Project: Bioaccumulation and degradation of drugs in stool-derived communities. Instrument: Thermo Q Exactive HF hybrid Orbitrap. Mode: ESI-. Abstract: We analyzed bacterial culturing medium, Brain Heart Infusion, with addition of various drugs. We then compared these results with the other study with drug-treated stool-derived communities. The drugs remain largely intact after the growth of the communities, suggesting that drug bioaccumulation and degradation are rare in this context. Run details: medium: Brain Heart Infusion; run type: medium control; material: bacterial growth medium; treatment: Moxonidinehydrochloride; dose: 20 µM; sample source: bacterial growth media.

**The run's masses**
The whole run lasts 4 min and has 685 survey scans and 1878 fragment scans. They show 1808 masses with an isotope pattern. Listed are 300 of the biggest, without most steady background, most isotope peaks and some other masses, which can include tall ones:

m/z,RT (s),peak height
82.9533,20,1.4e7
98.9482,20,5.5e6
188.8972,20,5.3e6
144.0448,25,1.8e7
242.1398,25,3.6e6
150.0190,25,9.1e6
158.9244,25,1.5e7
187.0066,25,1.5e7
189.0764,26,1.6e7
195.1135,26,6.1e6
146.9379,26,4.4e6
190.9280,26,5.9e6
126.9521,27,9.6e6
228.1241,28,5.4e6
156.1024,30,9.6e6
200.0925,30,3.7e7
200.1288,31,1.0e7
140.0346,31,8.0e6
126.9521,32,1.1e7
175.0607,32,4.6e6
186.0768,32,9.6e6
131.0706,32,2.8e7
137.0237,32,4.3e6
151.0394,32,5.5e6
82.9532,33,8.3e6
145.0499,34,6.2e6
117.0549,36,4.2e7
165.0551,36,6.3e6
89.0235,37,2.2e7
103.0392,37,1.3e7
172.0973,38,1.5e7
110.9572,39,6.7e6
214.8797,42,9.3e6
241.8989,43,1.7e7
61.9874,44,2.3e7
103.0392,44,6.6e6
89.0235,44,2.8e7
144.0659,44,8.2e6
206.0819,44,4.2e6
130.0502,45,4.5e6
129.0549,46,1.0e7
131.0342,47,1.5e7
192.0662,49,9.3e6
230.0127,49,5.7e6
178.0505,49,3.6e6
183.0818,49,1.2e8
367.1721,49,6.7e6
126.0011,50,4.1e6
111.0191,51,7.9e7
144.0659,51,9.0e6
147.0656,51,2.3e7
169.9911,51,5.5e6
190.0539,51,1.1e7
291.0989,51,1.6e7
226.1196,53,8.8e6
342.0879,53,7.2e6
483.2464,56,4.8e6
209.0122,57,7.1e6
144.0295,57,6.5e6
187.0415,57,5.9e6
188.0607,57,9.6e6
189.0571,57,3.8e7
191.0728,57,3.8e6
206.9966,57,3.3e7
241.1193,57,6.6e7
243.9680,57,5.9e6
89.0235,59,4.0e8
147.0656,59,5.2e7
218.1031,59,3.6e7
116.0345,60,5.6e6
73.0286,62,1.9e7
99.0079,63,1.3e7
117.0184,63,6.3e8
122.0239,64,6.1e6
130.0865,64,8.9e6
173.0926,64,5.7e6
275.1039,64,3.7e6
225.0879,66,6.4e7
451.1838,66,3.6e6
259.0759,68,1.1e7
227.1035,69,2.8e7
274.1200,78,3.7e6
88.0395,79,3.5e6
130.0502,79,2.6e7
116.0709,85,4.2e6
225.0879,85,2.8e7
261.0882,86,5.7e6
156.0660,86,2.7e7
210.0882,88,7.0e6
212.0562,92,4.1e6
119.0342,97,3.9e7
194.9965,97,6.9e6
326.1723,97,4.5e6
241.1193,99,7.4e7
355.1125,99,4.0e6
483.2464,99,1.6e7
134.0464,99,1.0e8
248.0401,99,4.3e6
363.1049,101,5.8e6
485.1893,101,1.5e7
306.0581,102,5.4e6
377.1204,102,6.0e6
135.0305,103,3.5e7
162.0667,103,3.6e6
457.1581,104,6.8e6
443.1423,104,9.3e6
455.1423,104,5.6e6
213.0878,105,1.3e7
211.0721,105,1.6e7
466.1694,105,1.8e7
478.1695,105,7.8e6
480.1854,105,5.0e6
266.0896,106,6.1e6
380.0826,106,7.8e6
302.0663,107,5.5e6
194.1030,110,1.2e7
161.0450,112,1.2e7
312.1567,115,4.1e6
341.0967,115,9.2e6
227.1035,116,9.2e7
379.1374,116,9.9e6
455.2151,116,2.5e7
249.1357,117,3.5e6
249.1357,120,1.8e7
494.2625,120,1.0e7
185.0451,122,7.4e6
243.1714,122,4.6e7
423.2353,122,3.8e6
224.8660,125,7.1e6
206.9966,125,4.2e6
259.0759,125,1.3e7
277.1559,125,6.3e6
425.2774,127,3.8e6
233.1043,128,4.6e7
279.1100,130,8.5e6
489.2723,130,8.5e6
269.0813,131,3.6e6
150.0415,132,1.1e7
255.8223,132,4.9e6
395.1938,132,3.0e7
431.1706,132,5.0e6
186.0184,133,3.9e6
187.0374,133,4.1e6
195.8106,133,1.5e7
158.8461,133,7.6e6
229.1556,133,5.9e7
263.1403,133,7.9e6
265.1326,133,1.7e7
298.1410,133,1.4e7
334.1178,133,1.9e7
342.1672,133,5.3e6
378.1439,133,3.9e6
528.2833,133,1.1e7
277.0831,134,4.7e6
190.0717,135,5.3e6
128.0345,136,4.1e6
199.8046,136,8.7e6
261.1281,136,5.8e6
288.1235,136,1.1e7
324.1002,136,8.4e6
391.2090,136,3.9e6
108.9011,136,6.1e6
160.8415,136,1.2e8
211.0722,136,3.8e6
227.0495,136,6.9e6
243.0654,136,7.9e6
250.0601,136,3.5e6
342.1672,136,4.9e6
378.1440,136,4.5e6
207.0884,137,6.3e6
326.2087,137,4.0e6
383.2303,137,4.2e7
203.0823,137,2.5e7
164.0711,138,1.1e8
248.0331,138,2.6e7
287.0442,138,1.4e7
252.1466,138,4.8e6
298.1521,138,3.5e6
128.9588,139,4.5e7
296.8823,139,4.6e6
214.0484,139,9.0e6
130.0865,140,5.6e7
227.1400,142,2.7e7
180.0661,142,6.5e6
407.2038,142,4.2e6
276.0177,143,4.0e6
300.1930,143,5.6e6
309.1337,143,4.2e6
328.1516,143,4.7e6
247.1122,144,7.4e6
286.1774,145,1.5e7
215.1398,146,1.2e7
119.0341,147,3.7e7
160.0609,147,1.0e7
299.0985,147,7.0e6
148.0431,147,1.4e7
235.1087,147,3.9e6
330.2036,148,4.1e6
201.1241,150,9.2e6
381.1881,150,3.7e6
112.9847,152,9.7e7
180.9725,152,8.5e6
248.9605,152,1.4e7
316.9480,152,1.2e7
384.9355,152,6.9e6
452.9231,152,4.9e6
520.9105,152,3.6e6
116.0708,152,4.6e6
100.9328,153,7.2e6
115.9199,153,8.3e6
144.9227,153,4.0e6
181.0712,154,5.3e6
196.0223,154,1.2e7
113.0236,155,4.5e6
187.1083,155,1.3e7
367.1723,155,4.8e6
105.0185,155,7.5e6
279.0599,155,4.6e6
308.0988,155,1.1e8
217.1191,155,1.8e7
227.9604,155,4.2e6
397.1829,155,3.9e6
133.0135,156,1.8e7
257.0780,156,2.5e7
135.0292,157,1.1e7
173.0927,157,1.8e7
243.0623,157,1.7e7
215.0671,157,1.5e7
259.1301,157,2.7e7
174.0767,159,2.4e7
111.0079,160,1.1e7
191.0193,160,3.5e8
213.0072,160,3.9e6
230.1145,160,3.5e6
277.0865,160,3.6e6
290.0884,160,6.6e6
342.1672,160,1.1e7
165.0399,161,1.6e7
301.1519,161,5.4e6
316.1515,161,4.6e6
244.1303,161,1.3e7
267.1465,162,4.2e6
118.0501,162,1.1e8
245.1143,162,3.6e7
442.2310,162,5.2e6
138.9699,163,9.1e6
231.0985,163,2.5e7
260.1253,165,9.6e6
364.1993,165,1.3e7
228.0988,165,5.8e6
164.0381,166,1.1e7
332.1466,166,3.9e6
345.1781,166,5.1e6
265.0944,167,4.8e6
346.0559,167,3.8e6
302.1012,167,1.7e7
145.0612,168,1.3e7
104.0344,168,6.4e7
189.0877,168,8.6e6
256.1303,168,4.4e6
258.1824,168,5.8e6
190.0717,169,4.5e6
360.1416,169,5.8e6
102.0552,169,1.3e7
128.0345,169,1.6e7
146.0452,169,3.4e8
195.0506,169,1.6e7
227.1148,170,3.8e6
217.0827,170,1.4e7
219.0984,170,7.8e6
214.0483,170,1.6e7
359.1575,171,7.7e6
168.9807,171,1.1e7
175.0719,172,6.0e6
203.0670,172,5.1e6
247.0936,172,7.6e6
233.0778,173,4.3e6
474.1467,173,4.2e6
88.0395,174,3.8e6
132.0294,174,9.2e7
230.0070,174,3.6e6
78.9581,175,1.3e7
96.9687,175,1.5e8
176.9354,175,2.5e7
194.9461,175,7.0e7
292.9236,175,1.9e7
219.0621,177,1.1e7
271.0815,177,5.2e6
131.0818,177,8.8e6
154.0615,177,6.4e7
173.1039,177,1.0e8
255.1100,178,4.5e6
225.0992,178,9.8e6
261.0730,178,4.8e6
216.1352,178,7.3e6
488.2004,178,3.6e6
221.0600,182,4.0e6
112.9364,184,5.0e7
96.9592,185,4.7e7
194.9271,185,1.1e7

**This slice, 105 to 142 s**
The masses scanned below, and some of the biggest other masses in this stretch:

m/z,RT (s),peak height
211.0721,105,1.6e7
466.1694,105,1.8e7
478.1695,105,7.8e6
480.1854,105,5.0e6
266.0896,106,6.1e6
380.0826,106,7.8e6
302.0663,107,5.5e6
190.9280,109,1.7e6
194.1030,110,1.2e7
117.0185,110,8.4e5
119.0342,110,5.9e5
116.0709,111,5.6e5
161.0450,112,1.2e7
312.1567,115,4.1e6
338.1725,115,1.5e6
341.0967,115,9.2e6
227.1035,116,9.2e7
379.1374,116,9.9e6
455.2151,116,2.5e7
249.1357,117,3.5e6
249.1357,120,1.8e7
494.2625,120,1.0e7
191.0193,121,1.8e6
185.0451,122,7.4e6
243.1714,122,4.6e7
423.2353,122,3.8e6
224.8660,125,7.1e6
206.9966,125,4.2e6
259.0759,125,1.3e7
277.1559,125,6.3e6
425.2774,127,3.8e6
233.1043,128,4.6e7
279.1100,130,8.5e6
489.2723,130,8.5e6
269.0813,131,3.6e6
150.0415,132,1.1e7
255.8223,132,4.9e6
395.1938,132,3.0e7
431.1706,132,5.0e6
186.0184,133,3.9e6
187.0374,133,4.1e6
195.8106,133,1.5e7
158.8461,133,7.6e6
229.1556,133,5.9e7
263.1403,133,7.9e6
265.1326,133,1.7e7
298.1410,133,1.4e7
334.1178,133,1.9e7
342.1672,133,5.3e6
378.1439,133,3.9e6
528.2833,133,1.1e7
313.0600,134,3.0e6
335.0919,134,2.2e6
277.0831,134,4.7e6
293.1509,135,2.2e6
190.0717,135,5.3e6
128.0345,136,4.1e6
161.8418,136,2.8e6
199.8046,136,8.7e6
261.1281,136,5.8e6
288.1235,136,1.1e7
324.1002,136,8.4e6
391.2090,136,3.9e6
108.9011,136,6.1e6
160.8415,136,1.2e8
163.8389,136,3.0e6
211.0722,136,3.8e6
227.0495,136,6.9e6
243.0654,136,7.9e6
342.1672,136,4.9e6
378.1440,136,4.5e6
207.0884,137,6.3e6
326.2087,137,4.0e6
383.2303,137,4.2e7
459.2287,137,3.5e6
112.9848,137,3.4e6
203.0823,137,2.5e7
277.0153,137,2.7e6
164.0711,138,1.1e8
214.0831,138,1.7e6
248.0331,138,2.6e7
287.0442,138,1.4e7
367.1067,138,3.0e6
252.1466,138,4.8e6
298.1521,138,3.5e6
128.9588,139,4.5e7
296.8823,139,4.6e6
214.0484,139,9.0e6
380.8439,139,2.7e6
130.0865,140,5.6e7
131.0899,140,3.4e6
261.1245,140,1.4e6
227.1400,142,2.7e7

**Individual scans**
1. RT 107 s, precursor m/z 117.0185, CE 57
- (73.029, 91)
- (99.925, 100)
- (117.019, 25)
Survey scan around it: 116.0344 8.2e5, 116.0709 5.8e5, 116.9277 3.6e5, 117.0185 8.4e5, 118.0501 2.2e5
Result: [M-H]- of C4H6O4, probably Succinic acid, O=C(O)CCC(=O)O.

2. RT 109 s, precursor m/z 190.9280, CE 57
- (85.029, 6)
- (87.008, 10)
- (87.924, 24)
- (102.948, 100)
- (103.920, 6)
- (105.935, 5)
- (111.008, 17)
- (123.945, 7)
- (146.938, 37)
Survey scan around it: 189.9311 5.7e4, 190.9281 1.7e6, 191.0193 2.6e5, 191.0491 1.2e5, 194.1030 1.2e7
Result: Reads as inorganic or metal-containing ion. Confidence 0.80.

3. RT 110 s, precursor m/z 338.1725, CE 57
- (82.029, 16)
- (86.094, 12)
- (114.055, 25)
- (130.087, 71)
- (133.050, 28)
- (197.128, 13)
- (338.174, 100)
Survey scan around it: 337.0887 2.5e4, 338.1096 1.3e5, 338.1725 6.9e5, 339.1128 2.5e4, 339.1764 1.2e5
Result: Candidate ion formulas, none certain: C14H29NO6P-, score 0.59; C16H24N3O5-, score 0.35. If right, neutral C14H30NO6P, [M-H]-. Assuming C14H29NO6P-: fragments: 197.128 C8H22O3P-, 130.087 C6H12NO2-, 114.055 C5H8NO2-, 82.029 C4H4NO-.

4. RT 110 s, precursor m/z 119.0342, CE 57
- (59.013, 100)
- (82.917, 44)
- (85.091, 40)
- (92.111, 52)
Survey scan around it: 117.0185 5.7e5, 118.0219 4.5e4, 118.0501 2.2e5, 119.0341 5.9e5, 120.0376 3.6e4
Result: Best ion formula, uncertain: C4H7O4-. Some main peaks are unassigned, so the spectrum may be mixed.

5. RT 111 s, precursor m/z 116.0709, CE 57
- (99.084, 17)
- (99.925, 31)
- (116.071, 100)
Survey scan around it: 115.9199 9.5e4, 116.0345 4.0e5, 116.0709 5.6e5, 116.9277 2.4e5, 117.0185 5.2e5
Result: Best ion formula, uncertain: C5H10NO2-. A better scan would help confirm this.

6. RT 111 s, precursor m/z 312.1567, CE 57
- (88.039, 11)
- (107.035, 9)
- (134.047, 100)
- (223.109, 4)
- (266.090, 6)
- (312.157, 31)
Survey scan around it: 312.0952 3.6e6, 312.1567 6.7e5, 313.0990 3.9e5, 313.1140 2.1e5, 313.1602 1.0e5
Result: C14H22N3O5-; most likely C14H23N3O5 as [M-H]-. No structure assigned. A better scan would help confirm this. Confidence 0.88. The spectrum may be mixed.
Chance of each structure for C14H23N3O5 [M-H]-: 0.09 CCC(C)C(NC(=O)C1CCC(=O)N1)C(=O)NC(C)C(=O)O (in silico); 0.04 CC(C)CC(NC(=O)C1CCC(=O)N1)C(=O)NC(C)C(=O)O (in silico); 0.87 something else
Peak assignments: m/z 312.157 C14H22N3O5- precursor; m/z 223.109 C11H15N2O3- (C3H7NO2 lost); m/z 107.035 C3H7O4-; m/z 88.039 C3H6NO2-

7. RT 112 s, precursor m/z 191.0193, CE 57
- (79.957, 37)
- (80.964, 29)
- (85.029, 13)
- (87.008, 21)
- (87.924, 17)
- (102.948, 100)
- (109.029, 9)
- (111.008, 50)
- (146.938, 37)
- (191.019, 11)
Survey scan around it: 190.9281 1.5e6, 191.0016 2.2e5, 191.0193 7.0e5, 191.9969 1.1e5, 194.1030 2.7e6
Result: The ion is C6H7O7-. Some main peaks are unassigned, so the spectrum may be mixed. The spectrum may be mixed.

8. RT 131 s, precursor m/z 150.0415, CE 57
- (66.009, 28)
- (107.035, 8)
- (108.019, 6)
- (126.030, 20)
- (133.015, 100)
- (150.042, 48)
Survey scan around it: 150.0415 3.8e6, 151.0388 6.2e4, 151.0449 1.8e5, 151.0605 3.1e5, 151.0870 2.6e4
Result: guanine, C5H5N5O, [M-H]-, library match (level 2). SMILES N=c1nc(O)c2nc[nH]c2[nH]1. Belongs to Organoheterocyclic compounds / Imidazopyrimidines.
Peak assignments: m/z 150.042 C5H4N5O- precursor; m/z 108.019 C4H2N3O- (CH2N2 lost); m/z 107.035 C4H3N4- (HNCO lost)

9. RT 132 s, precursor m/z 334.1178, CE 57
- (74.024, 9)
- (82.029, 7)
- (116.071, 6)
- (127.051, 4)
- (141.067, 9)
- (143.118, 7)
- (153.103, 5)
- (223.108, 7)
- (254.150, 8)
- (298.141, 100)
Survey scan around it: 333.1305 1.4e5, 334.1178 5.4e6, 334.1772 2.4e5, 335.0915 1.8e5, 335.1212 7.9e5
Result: C13H21ClN3O5-; most likely C13H21N3O5 as [M+Cl]-. No structure assigned. Confidence 0.78.
Chance of each structure for C13H21N3O5 [M+Cl]-: 0.14 CC(C)CC(NC(=O)C1CCC(=O)N1)C(=O)NCC(=O)O (in silico); 0.05 CCC(C)C(NC(=O)C1CCC(=O)N1)C(=O)NCC(=O)O (in silico); 0.81 something else
Peak assignments: m/z 298.141 C13H20N3O5- (HCl lost); m/z 254.150 C12H20N3O3- (CHClO2 lost); m/z 153.103 C8H13N2O-; m/z 143.118 C7H15N2O-; m/z 141.067 C6H9N2O2-; m/z 127.051 C5H7N2O2-; m/z 116.071 C5H10NO2-; m/z 82.029 C4H4NO-; m/z 74.024 C2H4NO2-

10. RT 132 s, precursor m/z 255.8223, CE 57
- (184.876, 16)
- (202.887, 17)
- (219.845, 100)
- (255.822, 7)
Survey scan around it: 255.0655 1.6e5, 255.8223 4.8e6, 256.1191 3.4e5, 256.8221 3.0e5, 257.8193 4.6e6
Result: Reads as inorganic or metal-containing ion. Confidence 0.80.

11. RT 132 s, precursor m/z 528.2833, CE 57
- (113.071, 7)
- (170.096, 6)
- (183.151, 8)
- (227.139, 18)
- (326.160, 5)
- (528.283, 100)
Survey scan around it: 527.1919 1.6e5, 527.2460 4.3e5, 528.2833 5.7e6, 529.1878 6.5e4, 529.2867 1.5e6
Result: C27H38N5O6-; most likely C27H39N5O6 as [M-H]-. No structure assigned. Confidence 0.93. Likely class: Polypeptides. A better scan would help confirm this.
Chance of each structure for C27H39N5O6 [M-H]-: 0.15 CC(C)CC(NC(=O)C1CCCN1C(=O)C(Cc1ccccc1)NC(=O)C1CCCN1C(=O)CN)C(=O)O; 0.08 CCC(C)C(NC(=O)C1CCCN1C(=O)C(Cc1ccccc1)NC(=O)C1CCCN1C(=O)CN)C(=O)O; 0.77 something else
Peak assignments: m/z 528.283 C27H38N5O6- precursor; m/z 227.139 C11H19N2O3-; m/z 170.096 C12H12N-; m/z 113.071 C5H9N2O-

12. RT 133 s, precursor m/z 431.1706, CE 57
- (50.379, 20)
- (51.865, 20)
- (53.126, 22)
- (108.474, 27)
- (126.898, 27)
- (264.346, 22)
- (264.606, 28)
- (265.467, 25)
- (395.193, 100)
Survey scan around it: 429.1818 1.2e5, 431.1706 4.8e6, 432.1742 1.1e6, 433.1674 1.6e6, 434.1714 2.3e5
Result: The ion is C18H28ClN4O6-. This ion alone may not settle the call. Some main peaks are unassigned, so the spectrum may be mixed.

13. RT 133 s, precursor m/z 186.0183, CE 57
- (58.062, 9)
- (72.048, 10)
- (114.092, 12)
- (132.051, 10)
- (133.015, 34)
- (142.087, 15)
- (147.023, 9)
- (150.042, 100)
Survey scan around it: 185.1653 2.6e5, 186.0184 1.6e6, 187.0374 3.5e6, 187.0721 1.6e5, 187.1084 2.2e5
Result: Comes out with scan 8, and together they fit one molecule, C5H5N5O, as [M-H]- there and [M+Cl]- here. [M+Cl]- of C5H5N5O, probably guanine, Nc1nc(O)c2[nH]cnc2n1. Confidence 0.84. Likely class: Imidazopyrimidines. This ion alone may not settle the call.
Peak assignments: m/z 150.042 C5H4N5O- (HCl lost)

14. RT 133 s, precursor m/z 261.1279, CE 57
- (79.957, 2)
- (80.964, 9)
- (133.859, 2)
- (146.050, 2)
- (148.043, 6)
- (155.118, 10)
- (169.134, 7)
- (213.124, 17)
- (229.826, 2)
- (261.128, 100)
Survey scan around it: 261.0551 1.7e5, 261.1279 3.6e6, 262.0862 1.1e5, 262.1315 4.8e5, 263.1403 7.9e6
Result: [M-H]- of C11H22N2O3S; a weak lead is Leu-met, CSCCC(NC(=O)C(N)CC(C)C)C(=O)O or something close to it. Confidence 0.53. Likely class: Carboxylic acids and derivatives.
Chance of each structure for C11H22N2O3S [M-H]-: 0.18 H-Ile-Met-OH, CCC(C)C(N)C(=O)NC(CCSC)C(=O)O; 0.18 Leu-met, CSCCC(NC(=O)C(N)CC(C)C)C(=O)O; 0.64 something else
Peak assignments: m/z 261.128 C11H21N2O3S- precursor; m/z 213.124 C10H17N2O3- (CH4S lost); m/z 169.134 C9H17N2O- (C2H4O2S lost); m/z 155.118 C8H15N2O-; m/z 148.043 C5H10NO2S-; m/z 80.964 HO3S-

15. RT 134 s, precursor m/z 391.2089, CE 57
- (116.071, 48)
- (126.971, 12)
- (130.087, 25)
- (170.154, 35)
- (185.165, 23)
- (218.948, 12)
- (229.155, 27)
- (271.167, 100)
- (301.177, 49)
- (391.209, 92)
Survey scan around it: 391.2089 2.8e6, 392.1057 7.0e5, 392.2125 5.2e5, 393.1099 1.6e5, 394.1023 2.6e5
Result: Losses from the precursor: C6H10O5 to 229.155.

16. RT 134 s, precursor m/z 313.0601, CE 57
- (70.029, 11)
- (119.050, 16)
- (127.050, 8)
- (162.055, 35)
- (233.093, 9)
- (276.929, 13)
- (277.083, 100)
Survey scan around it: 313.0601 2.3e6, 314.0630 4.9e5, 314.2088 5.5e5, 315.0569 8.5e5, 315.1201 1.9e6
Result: C13H14ClN2O5-; most likely C13H14N2O5 as [M+Cl]-. No structure assigned. Confidence 0.84. Likely class: Carboxylic acids and derivatives. This ion alone may not settle the call.
Peak assignments: m/z 277.083 C13H13N2O5- (HCl lost); m/z 233.093 C12H13N2O3- (CHClO2 lost); m/z 162.055 C9H8NO2-; m/z 127.050 C5H7N2O2-; m/z 119.050 C8H7O-; m/z 70.029 C3H4NO-

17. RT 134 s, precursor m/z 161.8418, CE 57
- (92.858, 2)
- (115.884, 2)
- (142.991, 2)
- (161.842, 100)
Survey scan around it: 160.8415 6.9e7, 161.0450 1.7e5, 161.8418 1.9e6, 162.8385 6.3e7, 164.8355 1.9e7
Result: Reads as inorganic or metal-containing ion. A better scan would help confirm this. Confidence 0.78.

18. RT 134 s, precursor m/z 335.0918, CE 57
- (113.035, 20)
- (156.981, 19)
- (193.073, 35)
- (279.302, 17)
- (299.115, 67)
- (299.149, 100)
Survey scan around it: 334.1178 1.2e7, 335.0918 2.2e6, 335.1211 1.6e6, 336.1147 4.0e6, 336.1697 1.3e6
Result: Best ion formula, uncertain: C15H16ClN4O3-.

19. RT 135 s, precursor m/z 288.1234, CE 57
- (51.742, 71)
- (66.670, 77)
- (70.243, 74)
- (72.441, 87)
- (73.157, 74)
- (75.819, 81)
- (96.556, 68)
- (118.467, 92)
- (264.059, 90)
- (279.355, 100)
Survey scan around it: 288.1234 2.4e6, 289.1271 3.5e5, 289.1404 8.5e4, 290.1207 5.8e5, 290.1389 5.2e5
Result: The ion is C11H19ClN5O2-. This ion alone may not settle the call. Some main peaks are unassigned, so the spectrum may be mixed.

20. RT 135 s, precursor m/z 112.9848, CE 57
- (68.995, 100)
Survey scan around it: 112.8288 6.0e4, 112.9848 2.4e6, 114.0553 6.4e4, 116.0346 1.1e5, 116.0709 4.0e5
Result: [M-H]- of C2HF3O2, probably Trifluoroacetic acid, O=C(O)C(F)(F)F. Confidence 0.78. Likely class: Carboxylic acids and derivatives. A better scan would help confirm this.
Chance of each structure for C2HF3O2 [M-H]-: 0.78 Trifluoroacetic acid, O=C(O)C(F)(F)F; 0.22 something else
Peak assignments: m/z 68.995 CF3- (CO2 lost)

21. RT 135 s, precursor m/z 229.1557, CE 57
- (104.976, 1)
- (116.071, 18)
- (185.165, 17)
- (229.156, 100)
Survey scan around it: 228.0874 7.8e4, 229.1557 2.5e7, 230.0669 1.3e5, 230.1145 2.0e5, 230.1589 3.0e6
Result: C11H21N2O3-; most likely C11H22N2O3 as [M-H]-. No structure assigned. Confidence 0.90. Likely class: Carboxylic acids and derivatives.
Chance of each structure for C11H22N2O3 [M-H]-: 0.29 Leucylvaline, CC(C)CC(N)C(=O)NC(C(=O)O)C(C)C; 0.06 H-Ile-Val-OH, CCC(C)C(N)C(=O)NC(C(=O)O)C(C)C; 0.03 2-(2-aminohexanoylamino)-3-methylbutanoic acid, CCCCC(N)C(=O)NC(C(=O)O)C(C)C; 0.62 something else
Peak assignments: m/z 229.156 C11H21N2O3- precursor; m/z 185.165 C10H21N2O- (CO2 lost); m/z 116.071 C5H10NO2-

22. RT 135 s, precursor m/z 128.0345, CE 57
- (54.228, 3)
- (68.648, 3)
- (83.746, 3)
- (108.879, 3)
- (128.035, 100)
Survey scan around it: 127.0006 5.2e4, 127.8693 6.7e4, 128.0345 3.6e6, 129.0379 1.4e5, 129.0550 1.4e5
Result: The ion is C5H6NO3-. A better scan would help confirm this.

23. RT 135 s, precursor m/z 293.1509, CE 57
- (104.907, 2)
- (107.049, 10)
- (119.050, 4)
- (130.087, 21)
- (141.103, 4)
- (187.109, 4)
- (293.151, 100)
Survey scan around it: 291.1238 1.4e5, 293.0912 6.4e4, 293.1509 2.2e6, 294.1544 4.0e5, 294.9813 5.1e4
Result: [M-H]- of C15H22N2O4; a weak lead is H-Tyr-Leu-OH, CC(C)CC(NC(=O)C(N)Cc1ccc(O)cc1)C(=O)O or something close to it. Confidence 0.54. Likely class: Carboxylic acids and derivatives.
Peak assignments: m/z 293.151 C15H21N2O4- precursor; m/z 187.109 C8H15N2O3-; m/z 141.103 C7H13N2O-; m/z 130.087 C6H12NO2-; m/z 119.050 C8H7O-; m/z 107.049 C7H7O-

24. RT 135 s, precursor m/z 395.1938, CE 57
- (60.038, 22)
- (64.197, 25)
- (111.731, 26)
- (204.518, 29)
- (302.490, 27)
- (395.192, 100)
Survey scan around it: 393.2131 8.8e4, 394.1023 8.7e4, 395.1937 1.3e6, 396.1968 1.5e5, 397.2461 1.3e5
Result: The ion is C18H27N4O6-. A better scan would help confirm this. Some main peaks are unassigned, so the spectrum may be mixed.

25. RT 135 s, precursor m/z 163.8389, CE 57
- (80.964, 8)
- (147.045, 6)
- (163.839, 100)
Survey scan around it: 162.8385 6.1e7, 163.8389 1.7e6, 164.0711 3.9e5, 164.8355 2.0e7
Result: Reads as inorganic or metal-containing ion. A better scan would help confirm this. Confidence 0.78.

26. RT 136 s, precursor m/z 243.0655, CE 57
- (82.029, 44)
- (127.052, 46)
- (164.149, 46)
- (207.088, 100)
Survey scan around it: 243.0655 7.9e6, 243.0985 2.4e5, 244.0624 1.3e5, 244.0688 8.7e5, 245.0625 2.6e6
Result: Best ion formula, uncertain: C9H12ClN4O2-. Confidence 0.65. Likely class: Carboxylic acids and derivatives.
Chance of each structure for C9H12N4O2 [M+Cl]-: 0.29 N-(1H-imidazol-5-ylmethyl)-5-oxopyrrolidine-2-carboxamide, O=C1CCC(C(=O)NCc2cnc[nH]2)N1; 0.19 N-(1H-imidazol-2-ylmethyl)-5-oxopyrrolidine-2-carboxamide, O=C1CCC(C(=O)NCc2ncc[nH]2)N1; 0.13 5-oxo-N-(1H-pyrazol-5-ylmethyl)pyrrolidine-2-carboxamide, O=C1CCC(C(=O)NCc2ccn[nH]2)N1; 0.39 something else
Peak assignments: m/z 207.088 C9H11N4O2- (HCl lost); m/z 127.052 C5H7N2O2-; m/z 82.029 C4H4NO-

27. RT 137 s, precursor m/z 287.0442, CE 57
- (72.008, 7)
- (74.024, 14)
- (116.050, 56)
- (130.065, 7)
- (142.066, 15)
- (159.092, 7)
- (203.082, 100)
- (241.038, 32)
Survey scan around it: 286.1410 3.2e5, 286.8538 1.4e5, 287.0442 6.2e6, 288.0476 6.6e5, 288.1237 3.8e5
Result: Candidate ion formulas, none certain: C11H12ClN2O5-, score 0.16. Losses from the precursor: CH2O2 to 241.038.

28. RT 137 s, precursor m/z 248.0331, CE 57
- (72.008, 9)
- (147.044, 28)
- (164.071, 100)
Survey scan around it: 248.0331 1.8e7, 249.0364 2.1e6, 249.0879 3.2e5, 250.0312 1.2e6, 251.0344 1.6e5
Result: Candidate ion formulas, none certain: C9H11ClNO5-, score 0.20.

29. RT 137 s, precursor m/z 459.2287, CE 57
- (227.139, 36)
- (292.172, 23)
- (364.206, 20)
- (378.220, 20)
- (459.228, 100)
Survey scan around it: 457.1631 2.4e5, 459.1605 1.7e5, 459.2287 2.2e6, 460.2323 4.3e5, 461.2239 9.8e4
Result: C20H35N4O6S-; most likely C20H36N4O6S as [M-H]-. No structure assigned. A better scan would help confirm this. Confidence 0.85.
Peak assignments: m/z 459.228 C20H35N4O6S- precursor; m/z 364.206 C19H30N3O2S- (CH5NO4 lost); m/z 227.139 C11H19N2O3-

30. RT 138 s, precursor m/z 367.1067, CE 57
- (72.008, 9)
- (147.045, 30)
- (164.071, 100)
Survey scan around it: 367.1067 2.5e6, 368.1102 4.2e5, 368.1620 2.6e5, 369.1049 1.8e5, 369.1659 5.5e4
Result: Candidate ion formulas, none certain: C15H19N4O5S-, score 0.42; C16H20N2O6P-, score 0.08.

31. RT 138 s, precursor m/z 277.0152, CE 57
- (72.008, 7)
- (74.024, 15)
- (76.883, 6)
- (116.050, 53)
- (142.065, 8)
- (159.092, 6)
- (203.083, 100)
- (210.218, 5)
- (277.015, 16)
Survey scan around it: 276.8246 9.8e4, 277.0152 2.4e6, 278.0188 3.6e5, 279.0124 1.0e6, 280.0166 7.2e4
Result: Not annotated.

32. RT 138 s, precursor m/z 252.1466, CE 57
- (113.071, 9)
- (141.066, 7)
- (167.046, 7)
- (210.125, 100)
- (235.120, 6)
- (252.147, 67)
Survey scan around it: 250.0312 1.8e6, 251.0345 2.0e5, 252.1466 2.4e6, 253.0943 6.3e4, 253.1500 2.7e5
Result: [M-H]- of C11H19N5O2; a weak lead is Verpacamide A, NC(N)=NCCCC1NC(=O)C2CCCN2C1=O or something close to it. Confidence 0.62. Likely class: Carboxylic acids and derivatives.
Peak assignments: m/z 252.147 C11H18N5O2- precursor; m/z 235.120 C11H15N4O2- (NH3 lost); m/z 210.125 C10H16N3O2- (CH2N2 lost); m/z 141.066 C6H9N2O2-; m/z 113.071 C5H9N2O-

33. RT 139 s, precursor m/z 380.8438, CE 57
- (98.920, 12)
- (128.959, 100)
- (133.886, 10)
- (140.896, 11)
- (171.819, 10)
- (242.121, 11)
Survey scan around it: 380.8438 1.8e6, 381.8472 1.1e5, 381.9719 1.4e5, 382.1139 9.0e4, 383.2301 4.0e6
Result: Reads as inorganic or metal-containing ion. Confidence 0.65.

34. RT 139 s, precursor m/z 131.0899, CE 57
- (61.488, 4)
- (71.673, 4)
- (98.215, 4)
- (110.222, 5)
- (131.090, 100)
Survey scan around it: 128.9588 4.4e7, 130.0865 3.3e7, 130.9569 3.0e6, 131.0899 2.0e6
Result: Best ion formula, uncertain: C6H12NO2-. What was isolated is the M+1 isotope of that ion. The spectrum may be mixed.

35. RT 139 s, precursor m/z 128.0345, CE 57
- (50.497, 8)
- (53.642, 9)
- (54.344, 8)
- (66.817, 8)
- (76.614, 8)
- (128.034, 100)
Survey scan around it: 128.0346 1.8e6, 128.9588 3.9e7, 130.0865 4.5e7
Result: Best ion formula, uncertain: C5H6NO3-. A better scan would help confirm this.

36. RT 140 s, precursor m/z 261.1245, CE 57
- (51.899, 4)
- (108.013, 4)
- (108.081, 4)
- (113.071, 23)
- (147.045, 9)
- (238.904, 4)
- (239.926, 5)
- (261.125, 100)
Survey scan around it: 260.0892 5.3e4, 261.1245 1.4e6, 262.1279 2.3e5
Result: Best ion formula, uncertain: C14H17N2O3-. Confidence 0.51.
Peak assignments: m/z 261.125 C14H17N2O3- precursor; m/z 147.045 C9H7O2-; m/z 113.071 C5H9N2O-; m/z 108.081 C7H10N-

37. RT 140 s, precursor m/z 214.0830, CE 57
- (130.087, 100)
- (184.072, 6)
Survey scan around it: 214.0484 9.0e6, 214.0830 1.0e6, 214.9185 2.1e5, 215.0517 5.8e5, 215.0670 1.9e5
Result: Best ion formula, uncertain: C8H12N3O4-. Confidence 0.56. The spectrum may be mixed.
Peak assignments: m/z 184.072 C7H10N3O3- (CH2O lost); m/z 130.087 C6H12NO2- (C2N2O2 lost)

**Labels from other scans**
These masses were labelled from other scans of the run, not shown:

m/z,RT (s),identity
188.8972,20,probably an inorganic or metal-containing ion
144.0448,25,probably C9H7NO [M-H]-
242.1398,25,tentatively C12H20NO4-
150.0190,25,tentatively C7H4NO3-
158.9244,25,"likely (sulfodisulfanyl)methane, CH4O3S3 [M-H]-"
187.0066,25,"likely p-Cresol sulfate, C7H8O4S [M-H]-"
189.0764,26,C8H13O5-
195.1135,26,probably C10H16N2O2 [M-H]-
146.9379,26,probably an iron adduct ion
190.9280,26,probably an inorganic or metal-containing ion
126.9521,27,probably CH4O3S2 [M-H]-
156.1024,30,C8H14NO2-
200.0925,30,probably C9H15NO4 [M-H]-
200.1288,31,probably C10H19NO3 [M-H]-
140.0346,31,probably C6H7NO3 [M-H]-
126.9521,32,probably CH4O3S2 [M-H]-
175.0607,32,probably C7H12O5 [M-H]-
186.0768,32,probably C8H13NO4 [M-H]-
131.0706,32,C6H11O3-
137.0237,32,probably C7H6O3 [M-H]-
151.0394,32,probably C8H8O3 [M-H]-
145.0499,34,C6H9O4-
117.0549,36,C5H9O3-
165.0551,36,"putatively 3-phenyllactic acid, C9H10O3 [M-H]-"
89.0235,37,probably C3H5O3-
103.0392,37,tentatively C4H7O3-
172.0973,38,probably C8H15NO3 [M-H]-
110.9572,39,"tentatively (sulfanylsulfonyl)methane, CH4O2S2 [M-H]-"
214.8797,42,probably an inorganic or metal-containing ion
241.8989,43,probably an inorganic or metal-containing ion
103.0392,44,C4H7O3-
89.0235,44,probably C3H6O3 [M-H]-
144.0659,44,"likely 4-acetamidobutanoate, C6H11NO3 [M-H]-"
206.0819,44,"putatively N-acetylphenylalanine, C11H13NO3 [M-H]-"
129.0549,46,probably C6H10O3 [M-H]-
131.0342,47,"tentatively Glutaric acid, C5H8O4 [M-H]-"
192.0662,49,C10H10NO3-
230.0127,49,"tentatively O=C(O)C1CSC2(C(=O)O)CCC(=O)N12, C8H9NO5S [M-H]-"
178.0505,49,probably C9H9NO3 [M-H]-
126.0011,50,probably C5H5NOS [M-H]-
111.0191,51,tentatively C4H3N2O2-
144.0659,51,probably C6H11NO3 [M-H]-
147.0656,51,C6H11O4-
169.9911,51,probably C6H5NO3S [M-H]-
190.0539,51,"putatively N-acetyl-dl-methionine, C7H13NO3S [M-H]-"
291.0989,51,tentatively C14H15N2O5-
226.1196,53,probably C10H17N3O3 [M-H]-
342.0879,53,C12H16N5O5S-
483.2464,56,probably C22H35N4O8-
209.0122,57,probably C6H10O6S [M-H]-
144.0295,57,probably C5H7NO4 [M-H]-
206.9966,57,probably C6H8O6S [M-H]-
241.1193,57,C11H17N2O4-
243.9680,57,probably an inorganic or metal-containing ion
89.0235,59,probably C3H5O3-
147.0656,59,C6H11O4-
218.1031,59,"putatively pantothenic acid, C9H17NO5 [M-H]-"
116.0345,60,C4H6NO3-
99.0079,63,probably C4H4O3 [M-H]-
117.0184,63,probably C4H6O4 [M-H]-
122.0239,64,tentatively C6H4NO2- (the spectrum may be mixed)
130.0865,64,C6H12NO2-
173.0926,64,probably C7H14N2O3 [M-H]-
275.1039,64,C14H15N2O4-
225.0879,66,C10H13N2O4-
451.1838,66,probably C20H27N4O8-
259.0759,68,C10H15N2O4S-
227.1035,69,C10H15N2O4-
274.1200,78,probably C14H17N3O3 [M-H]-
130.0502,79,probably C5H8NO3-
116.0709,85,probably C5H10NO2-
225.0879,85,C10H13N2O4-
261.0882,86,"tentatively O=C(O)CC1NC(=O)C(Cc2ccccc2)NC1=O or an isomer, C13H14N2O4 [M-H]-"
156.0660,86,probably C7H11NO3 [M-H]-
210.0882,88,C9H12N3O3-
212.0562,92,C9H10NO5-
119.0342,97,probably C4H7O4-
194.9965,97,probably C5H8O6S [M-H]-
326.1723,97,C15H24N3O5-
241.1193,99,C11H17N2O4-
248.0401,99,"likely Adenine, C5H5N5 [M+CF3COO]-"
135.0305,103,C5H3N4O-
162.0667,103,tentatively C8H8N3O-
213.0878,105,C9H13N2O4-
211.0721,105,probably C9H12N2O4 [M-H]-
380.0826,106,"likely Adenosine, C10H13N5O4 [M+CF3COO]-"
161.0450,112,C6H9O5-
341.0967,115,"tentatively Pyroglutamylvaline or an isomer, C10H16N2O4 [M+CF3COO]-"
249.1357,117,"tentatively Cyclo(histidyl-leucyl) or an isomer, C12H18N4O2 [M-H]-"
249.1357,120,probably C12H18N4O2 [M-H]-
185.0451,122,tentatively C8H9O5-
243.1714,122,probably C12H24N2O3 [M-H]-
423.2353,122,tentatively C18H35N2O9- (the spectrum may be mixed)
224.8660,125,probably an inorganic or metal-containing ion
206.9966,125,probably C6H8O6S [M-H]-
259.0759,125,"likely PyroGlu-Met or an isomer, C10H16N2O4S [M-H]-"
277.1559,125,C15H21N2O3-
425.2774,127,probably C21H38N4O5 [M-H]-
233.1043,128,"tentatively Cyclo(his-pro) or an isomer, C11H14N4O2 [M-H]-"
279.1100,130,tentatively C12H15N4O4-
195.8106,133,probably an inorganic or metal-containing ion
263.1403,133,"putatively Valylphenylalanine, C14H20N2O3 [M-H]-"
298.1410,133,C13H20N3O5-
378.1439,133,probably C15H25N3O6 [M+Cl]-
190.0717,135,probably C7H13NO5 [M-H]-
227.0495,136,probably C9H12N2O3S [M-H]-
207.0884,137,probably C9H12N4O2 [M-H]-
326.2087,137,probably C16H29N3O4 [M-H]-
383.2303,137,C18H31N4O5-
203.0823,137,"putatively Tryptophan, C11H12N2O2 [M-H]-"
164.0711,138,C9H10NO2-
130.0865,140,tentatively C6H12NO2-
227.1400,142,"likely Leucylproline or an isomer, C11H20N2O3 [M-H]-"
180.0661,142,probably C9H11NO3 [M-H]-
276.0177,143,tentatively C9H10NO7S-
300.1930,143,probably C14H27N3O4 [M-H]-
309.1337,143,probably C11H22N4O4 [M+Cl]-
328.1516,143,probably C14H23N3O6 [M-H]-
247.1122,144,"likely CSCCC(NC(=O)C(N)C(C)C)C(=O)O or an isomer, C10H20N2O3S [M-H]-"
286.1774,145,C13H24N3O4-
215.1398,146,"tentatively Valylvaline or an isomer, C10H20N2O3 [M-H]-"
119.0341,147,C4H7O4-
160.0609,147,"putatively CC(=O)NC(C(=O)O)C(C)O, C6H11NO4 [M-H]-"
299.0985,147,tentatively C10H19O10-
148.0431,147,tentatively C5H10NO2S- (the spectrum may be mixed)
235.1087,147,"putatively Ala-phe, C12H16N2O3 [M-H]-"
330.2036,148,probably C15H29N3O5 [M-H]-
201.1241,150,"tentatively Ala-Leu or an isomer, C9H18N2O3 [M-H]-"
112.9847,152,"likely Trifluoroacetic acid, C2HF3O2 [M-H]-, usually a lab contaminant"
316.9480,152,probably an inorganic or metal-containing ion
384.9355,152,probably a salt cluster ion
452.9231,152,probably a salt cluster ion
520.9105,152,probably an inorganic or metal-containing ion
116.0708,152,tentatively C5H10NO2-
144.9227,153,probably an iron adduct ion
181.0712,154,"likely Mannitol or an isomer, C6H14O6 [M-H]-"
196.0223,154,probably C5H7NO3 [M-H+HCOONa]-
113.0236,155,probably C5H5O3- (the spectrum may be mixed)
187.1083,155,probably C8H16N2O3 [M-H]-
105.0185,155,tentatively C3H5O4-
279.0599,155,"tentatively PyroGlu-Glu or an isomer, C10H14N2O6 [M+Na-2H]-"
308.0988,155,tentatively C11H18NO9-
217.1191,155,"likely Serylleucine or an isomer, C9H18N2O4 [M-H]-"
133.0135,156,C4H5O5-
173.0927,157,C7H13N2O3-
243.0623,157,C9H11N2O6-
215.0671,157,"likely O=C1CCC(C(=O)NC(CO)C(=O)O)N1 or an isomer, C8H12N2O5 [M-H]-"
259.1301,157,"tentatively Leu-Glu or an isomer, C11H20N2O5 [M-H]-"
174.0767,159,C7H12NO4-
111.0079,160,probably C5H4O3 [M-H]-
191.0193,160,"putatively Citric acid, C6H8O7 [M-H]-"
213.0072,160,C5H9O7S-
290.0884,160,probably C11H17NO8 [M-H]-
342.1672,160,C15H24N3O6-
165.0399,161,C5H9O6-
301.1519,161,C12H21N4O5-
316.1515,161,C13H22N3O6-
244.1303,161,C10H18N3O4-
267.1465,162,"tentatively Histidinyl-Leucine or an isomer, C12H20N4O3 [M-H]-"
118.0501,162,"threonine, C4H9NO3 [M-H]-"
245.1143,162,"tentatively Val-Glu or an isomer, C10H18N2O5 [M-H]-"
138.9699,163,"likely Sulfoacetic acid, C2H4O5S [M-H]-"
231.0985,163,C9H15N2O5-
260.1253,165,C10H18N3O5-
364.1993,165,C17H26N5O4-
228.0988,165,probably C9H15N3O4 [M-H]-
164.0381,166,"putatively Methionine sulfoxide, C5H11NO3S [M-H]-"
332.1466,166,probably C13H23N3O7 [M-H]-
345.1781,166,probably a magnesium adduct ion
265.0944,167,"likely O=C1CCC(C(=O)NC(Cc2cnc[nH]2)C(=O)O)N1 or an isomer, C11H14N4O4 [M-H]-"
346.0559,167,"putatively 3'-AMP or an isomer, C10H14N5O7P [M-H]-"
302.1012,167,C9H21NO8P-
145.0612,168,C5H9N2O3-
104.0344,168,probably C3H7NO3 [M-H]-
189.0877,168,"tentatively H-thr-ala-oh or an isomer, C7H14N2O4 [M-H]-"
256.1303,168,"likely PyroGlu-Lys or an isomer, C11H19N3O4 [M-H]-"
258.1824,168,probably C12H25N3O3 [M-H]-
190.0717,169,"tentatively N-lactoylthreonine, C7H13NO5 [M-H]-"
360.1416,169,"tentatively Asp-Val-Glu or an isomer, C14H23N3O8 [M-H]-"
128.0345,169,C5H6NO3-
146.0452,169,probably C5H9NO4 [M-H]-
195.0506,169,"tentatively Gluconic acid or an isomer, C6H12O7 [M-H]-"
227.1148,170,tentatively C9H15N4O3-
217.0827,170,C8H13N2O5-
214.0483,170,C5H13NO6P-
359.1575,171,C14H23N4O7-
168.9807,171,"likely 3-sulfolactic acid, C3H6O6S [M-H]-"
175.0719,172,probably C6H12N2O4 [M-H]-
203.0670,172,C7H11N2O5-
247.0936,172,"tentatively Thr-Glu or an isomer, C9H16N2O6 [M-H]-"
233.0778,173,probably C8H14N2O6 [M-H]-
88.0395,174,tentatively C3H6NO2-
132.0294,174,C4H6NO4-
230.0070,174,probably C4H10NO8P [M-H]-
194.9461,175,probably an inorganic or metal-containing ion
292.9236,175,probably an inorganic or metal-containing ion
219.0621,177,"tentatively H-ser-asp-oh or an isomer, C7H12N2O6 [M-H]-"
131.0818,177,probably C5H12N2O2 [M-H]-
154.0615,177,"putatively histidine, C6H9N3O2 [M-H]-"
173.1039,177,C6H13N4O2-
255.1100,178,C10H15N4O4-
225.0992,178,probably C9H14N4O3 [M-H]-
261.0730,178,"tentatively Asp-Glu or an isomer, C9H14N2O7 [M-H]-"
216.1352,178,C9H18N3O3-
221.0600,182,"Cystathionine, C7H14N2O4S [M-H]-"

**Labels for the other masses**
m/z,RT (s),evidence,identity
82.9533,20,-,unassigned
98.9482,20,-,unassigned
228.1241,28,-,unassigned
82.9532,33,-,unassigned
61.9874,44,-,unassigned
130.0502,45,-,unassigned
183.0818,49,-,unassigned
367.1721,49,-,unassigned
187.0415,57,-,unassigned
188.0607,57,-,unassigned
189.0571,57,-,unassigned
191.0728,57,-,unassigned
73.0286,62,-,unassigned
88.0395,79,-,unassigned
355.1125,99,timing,probably [M+CF3COO]- of the molecule that gives 241.1193 (C11H18N2O4)
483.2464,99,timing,probably [2M-H]- of the molecule that gives 241.1193 (C11H18N2O4)
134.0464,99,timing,probably [M-H]- of the molecule that gives 248.0401 (likely Adenine)
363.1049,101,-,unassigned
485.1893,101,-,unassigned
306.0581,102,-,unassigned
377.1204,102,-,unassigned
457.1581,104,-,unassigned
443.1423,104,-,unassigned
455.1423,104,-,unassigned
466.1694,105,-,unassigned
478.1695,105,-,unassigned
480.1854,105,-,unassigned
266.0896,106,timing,probably [M-H]- of the molecule that gives 380.0826 (likely Adenosine)
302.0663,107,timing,probably [M+Cl]- of the molecule that gives 380.0826 (likely Adenosine)
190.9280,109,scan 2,probably an inorganic or metal-containing ion
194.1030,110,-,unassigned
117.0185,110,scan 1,"likely Succinic acid, C4H6O4 [M-H]-"
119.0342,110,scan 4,tentatively C4H7O4- (the spectrum may be mixed)
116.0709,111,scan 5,tentatively C5H10NO2-
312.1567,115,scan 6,probably C14H23N3O5 [M-H]- (the spectrum may be mixed)
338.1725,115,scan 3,unassigned
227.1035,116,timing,probably [M-H]- of the molecule that gives 341.0967 (tentatively Pyroglutamylvaline or an isomer)
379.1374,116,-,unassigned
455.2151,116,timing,probably [2M-H]- of the molecule that gives 341.0967 (tentatively Pyroglutamylvaline or an isomer)
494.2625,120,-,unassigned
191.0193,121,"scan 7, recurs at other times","probably C6H7O7- (the spectrum may be mixed) (perhaps background, or a peak's tail)"
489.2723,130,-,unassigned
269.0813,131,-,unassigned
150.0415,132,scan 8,"putatively guanine, C5H5N5O [M-H]-"
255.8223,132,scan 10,probably an inorganic or metal-containing ion
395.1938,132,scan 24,probably C18H27N4O6- (the spectrum may be mixed)
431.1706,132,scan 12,probably C18H28ClN4O6- (the spectrum may be mixed)
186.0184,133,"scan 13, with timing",probably [M+Cl]- of the molecule that gives 150.0415 (putatively guanine)
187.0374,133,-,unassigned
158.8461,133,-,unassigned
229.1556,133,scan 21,probably C11H22N2O3 [M-H]-
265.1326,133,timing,probably [M+Cl]- of the molecule that gives 229.1556 (C11H22N2O3)
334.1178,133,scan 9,probably C13H21N3O5 [M+Cl]-
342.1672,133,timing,probably [M-H]- of the molecule that gives 378.1439 (C15H25N3O6)
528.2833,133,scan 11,probably C27H39N5O6 [M-H]-
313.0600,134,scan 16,probably C13H14N2O5 [M+Cl]-
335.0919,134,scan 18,tentatively C15H16ClN4O3-
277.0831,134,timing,probably [M-H]- of the molecule that gives 313.0600 (C13H14N2O5)
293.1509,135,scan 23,"tentatively H-Tyr-Leu-OH or an isomer, C15H22N2O4 [M-H]-"
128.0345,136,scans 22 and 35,probably C5H6NO3-
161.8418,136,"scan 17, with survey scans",probably an isotope peak of 160.8415
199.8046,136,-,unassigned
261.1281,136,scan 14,"tentatively Leu-met or an isomer, C11H22N2O3S [M-H]-"
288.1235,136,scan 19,probably C11H19ClN5O2- (the spectrum may be mixed)
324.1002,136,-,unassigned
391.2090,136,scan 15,unassigned
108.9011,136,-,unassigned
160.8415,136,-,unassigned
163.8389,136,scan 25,probably an inorganic or metal-containing ion
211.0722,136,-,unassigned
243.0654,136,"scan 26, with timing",probably [M+Cl]- of the molecule that gives 207.0884 (C9H12N4O2)
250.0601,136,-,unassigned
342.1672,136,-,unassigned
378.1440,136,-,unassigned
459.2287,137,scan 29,probably C20H36N4O6S [M-H]-
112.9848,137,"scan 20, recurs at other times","likely Trifluoroacetic acid, C2HF3O2 [M-H]-, usually a lab contaminant (perhaps background, or a peak's tail)"
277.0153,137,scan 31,unassigned
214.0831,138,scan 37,tentatively C8H12N3O4- (the spectrum may be mixed)
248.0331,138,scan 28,unassigned
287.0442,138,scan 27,unassigned
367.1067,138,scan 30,unassigned
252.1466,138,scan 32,"tentatively Verpacamide A or an isomer, C11H19N5O2 [M-H]-"
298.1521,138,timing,probably [M+HCOO]- of the molecule that gives 252.1466 (tentatively Verpacamide A or an isomer)
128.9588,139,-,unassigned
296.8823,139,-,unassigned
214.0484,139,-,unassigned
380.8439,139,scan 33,probably an inorganic or metal-containing ion
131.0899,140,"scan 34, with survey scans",probably an isotope peak of 130.0865
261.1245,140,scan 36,tentatively C14H17N2O3-
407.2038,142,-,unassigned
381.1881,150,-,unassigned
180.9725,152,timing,"probably [M-H+HCOONa]- of the molecule that gives 112.9847 (likely Trifluoroacetic acid), usually a lab contaminant"
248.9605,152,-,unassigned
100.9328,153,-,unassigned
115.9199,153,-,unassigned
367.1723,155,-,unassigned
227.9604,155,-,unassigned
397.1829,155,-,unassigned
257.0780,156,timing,probably [M-H]- of the molecule that gives 279.0599 (tentatively PyroGlu-Glu or an isomer)
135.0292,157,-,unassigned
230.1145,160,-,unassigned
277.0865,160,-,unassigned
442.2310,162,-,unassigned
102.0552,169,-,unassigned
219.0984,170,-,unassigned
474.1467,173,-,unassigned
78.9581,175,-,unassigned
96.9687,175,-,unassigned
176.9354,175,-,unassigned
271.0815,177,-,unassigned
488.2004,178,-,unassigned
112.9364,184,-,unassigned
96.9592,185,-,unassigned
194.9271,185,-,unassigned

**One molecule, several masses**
- At 99 s, 3 masses probably come from one molecule, C11H18N2O4: 241.1193 [M-H]-, 355.1125 [M+CF3COO]- and 483.2464 [2M-H]-.
- At 99 s, 2 masses probably come from one molecule, likely Adenine (C5H5N5): 248.0401 [M+CF3COO]- and 134.0464 [M-H]-.
- At 106 s, 3 masses probably come from one molecule, likely Adenosine (C10H13N5O4): 380.0826 [M+CF3COO]-, 266.0896 [M-H]- and 302.0663 [M+Cl]-.
- At 115 s, 3 masses probably come from one molecule, tentatively Pyroglutamylvaline or an isomer (C10H16N2O4): 341.0967 [M+CF3COO]-, 227.1035 [M-H]- and 455.2151 [2M-H]-.
- At 132 s, 2 masses probably come from one molecule, putatively guanine (C5H5N5O): 150.0415 [M-H]- and 186.0184 [M+Cl]-.
- At 133 s, 2 masses probably come from one molecule, C11H22N2O3: 229.1556 [M-H]- and 265.1326 [M+Cl]-.
- At 133 s, 2 masses probably come from one molecule, C15H25N3O6: 378.1439 [M+Cl]- and 342.1672 [M-H]-.
- At 134 s, 2 masses probably come from one molecule, C13H14N2O5: 313.0600 [M+Cl]- and 277.0831 [M-H]-.
- At 137 s, 2 masses probably come from one molecule, C9H12N4O2: 207.0884 [M-H]- and 243.0654 [M+Cl]-.
- At 138 s, 2 masses probably come from one molecule, tentatively Verpacamide A or an isomer (C11H19N5O2): 252.1466 [M-H]- and 298.1521 [M+HCOO]-.
- At 152 s, 2 masses probably come from one molecule, likely Trifluoroacetic acid (C2HF3O2), usually a lab contaminant: 112.9847 [M-H]- and 180.9725 [M-H+HCOONa]-.
- At 155 s, 2 masses probably come from one molecule, tentatively PyroGlu-Glu or an isomer (C10H14N2O6): 279.0599 [M+Na-2H]- and 257.0780 [M-H]-.